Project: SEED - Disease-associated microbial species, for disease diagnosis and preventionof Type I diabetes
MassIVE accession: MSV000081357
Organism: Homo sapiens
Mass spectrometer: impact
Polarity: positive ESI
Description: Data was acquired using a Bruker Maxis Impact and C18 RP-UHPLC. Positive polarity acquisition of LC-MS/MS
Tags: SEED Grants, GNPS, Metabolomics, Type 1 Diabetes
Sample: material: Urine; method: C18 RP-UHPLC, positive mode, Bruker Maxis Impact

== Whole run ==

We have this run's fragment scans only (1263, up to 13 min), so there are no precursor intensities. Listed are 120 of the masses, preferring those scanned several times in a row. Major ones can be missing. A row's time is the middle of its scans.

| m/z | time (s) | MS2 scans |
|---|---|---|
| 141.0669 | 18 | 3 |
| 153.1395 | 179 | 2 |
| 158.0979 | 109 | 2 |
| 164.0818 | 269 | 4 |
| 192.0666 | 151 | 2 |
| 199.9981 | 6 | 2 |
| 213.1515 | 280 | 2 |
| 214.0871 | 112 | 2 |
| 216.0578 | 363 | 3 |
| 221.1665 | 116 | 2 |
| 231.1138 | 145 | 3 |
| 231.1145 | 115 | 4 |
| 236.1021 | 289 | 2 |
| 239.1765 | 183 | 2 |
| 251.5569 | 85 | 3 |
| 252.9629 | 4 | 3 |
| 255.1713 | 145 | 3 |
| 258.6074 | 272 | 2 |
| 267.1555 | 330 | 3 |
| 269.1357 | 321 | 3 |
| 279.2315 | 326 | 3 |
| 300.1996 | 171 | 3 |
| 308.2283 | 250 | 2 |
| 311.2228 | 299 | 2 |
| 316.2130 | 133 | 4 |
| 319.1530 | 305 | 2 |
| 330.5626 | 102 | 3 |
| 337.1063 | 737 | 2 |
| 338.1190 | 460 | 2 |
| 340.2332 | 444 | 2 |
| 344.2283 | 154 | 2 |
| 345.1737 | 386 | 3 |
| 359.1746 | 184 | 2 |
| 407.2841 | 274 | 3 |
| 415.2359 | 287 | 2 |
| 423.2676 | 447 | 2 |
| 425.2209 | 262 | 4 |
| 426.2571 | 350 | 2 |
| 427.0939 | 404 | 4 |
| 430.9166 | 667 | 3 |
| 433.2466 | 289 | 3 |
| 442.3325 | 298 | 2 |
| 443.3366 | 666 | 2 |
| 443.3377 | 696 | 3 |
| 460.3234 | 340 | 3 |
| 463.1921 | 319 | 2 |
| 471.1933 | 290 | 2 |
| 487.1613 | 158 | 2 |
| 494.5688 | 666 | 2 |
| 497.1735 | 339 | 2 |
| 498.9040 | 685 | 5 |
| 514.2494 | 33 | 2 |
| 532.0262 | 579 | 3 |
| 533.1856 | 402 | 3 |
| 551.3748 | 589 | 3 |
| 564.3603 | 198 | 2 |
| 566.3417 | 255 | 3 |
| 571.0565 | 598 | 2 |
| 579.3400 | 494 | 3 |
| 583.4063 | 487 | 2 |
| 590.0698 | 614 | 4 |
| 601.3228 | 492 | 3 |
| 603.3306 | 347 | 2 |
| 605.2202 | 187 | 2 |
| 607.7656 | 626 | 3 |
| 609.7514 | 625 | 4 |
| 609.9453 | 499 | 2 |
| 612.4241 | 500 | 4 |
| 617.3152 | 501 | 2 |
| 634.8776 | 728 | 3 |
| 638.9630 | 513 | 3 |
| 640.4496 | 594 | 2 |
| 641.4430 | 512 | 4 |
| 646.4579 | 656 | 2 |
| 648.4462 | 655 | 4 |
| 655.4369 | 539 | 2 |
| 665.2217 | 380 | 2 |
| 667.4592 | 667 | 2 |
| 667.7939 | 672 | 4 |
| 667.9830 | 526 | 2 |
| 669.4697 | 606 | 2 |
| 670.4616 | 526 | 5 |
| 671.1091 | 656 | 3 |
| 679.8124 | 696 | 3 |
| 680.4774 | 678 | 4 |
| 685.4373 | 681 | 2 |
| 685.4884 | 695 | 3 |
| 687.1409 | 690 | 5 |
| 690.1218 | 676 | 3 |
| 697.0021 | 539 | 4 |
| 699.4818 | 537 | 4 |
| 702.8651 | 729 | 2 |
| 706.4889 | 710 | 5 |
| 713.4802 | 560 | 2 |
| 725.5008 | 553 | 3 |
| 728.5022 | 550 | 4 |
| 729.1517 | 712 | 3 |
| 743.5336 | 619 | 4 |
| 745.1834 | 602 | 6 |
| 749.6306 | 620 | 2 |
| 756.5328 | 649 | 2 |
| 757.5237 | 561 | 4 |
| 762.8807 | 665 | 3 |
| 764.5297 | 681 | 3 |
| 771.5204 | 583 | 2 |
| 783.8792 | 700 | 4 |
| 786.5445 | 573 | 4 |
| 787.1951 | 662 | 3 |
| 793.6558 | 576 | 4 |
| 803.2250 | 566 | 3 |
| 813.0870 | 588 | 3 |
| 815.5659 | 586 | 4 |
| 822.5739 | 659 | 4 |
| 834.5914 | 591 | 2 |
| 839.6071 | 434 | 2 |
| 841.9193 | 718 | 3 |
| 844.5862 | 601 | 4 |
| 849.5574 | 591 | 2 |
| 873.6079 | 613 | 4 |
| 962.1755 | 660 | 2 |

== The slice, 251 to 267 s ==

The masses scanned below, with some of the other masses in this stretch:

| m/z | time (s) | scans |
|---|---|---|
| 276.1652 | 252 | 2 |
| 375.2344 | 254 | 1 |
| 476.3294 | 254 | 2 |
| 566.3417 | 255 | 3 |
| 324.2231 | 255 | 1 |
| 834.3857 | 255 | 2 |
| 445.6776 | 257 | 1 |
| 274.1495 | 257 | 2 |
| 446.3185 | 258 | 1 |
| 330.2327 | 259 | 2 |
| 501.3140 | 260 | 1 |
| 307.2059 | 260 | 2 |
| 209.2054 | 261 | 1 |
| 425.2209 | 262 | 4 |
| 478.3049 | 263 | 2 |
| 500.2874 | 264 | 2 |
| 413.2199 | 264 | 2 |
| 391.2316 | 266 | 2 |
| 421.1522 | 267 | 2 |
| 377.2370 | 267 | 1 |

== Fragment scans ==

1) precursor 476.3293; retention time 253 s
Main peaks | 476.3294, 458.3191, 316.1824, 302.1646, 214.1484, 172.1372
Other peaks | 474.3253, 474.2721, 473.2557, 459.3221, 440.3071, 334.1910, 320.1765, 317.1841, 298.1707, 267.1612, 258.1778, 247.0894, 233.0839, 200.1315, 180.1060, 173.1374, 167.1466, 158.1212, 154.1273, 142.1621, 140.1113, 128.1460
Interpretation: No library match. Formula: undetermined. Neutral losses: H2O to 458.3191, 2 H2O to 440.3071. Small ions: 128.1460 C8H18N+.

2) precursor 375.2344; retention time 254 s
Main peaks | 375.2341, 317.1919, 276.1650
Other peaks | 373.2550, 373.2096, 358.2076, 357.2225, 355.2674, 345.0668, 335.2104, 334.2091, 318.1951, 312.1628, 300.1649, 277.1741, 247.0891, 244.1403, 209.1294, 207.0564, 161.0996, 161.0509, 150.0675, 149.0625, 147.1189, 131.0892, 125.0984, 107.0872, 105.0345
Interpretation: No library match. Formula candidates: C18H35N2O4S+, score 0.37. Neutral losses: NH3 to 358.2076, H2O to 357.2225. Small ions: 107.0872 C8H11+.

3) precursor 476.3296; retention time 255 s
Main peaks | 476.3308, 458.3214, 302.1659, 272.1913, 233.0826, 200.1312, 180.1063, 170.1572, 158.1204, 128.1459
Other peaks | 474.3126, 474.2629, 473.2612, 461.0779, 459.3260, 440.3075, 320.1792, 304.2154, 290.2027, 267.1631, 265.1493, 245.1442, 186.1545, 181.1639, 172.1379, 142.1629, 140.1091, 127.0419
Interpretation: Best formula C28H46NO3P as [M+H]+; not identified further.
Peak formulas, by exact mass: m/z 476.3308 C28H47NO3P+ (precursor) | m/z 128.1459 C8H18N+

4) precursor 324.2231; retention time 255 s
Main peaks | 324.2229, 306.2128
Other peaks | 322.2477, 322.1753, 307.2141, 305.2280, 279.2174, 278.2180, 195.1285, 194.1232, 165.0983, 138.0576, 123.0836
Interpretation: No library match. Formula: undetermined. Neutral losses: H2O to 306.2128, CH2O2 to 278.2180.

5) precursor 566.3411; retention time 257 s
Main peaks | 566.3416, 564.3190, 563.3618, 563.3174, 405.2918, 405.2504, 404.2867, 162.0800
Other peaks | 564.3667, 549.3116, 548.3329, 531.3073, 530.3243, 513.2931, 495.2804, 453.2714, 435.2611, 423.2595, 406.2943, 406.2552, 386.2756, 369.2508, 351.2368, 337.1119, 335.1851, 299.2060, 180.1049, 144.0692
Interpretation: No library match. Formula: undetermined. Neutral losses: NH3 to 549.3116, H2O to 548.3329, C6H10O5 to 404.2867, C6H12O6 to 386.2756.

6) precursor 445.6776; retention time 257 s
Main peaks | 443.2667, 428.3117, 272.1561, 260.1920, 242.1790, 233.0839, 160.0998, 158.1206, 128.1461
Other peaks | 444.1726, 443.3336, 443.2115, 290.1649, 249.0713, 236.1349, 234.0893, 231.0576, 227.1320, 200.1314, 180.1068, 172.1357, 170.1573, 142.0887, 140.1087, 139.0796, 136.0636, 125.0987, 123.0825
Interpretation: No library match. Formula: undetermined. Small ions: 142.0887 C7H12NO2+, 128.1461 C8H18N+, 125.0987 C8H13O+.

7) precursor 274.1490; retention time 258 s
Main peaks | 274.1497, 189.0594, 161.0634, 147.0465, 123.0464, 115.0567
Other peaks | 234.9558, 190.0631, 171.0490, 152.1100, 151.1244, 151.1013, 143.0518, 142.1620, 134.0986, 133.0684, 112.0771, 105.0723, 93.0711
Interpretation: Composition C16H20NO3+; not identified further. Some main peaks are unassigned, so the spectrum may be mixed.

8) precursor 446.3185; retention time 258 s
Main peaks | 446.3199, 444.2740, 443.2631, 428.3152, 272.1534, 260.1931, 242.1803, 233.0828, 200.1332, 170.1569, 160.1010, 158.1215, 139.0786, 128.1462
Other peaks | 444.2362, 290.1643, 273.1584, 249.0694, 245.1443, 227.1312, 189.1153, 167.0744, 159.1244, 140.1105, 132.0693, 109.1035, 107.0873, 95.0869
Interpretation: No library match. Formula: undetermined. Small ions: 170.1569 C10H20NO+, 109.1035 C8H13+, 107.0873 C8H11+, 95.0869 C7H11+.

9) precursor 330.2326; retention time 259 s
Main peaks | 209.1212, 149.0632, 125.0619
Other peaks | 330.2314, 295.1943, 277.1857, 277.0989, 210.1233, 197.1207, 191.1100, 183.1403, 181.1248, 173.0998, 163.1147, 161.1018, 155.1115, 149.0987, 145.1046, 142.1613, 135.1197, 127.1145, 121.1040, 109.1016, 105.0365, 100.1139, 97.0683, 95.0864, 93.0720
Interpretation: Tentative composition C17H32NO5+. A better scan would help confirm this. Some main peaks are unassigned, so the spectrum may be mixed.

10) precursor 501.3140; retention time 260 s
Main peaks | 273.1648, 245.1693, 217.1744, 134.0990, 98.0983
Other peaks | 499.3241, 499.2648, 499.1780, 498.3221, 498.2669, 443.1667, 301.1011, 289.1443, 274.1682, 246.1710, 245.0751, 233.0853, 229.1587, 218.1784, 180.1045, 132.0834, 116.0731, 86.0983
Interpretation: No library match. Formula candidates: C24H45N4O5S+, score 0.21. Small ions: 116.0731 C5H10NO2+, 98.0983 C6H12N+, 86.0983 C5H12N+.

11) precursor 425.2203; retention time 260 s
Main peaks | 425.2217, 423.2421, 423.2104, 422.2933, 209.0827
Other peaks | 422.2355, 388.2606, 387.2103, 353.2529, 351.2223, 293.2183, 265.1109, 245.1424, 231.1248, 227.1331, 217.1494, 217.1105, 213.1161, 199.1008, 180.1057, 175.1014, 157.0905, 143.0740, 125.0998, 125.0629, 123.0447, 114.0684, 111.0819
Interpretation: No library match. Formula: undetermined. Neutral losses: C2H2O3 to 351.2223.

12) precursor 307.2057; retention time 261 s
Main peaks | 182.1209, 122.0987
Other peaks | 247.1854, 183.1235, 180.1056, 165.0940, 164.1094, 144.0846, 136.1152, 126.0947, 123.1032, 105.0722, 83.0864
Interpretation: Tentative composition C17H27N2O3+. This ion alone may not settle the call. Some main peaks are unassigned, so the spectrum may be mixed.

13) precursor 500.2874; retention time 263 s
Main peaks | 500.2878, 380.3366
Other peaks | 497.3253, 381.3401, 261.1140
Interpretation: Tentative composition C27H43NNaO4S+.

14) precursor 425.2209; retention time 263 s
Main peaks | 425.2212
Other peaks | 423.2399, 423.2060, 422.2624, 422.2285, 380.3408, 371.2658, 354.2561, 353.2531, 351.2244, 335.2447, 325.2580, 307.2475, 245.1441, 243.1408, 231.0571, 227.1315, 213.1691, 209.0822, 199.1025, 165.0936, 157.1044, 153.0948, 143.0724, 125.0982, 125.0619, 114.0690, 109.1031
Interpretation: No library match. Formula: undetermined. Small ions: 109.1031 C8H13+.

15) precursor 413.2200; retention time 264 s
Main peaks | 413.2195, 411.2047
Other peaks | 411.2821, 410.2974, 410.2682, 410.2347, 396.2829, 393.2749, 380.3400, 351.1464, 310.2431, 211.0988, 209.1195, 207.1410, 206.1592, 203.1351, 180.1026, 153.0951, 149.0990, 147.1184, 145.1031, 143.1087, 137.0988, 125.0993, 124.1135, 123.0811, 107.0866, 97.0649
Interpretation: Tentative composition C19H34NaO8+. This ion alone may not settle the call.

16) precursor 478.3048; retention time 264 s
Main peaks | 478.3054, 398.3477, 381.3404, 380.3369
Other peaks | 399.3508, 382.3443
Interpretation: Tentative composition C27H44NO4S+. Likely class: Steroids and steroid derivatives.
Peak formulas, by exact mass: m/z 478.3054 C27H44NO4S+ (precursor) | m/z 398.3477 C27H44NO+ | m/z 380.3369 C27H42N+

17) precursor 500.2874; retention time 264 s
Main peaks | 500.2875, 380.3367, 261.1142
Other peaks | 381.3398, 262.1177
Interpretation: Tentative composition C27H43NNaO4S+. A better scan would help confirm this.

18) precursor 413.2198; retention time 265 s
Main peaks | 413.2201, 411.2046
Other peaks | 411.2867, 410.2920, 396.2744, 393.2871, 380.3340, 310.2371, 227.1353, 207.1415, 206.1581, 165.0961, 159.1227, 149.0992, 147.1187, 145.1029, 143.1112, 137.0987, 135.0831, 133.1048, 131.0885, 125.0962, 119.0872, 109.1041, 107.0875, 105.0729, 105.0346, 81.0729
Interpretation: Tentative composition C19H34NaO8+. This ion alone may not settle the call.

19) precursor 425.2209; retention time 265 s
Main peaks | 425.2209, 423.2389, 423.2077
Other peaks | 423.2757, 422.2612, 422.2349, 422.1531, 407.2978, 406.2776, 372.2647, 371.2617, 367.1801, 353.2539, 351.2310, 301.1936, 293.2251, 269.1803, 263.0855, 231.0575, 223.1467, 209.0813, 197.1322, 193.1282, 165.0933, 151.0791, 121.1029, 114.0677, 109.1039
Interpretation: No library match. Formula: undetermined. Small ions: 121.1029 C9H13+.

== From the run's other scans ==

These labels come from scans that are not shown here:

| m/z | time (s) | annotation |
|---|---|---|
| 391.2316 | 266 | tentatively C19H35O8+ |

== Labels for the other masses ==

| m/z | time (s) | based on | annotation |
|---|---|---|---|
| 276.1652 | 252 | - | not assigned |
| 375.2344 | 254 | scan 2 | not assigned |
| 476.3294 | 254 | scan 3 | probably C28H46NO3P [M+H]+ |
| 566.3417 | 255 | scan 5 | not assigned |
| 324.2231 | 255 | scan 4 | not assigned |
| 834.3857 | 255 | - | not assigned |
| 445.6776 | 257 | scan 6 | not assigned |
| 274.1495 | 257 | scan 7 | probably C16H20NO3+ (the spectrum may be mixed) |
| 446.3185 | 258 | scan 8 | not assigned |
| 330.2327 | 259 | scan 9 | tentatively C17H32NO5+ (the spectrum may be mixed) |
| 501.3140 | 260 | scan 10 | not assigned |
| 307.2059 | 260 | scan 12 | tentatively C17H27N2O3+ (the spectrum may be mixed) |
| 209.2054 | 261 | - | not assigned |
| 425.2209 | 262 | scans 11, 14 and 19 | not assigned |
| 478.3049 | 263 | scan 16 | tentatively C27H44NO4S+ |
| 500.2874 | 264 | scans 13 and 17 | tentatively C27H43NNaO4S+ |
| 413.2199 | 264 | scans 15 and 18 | tentatively C19H34NaO8+ |
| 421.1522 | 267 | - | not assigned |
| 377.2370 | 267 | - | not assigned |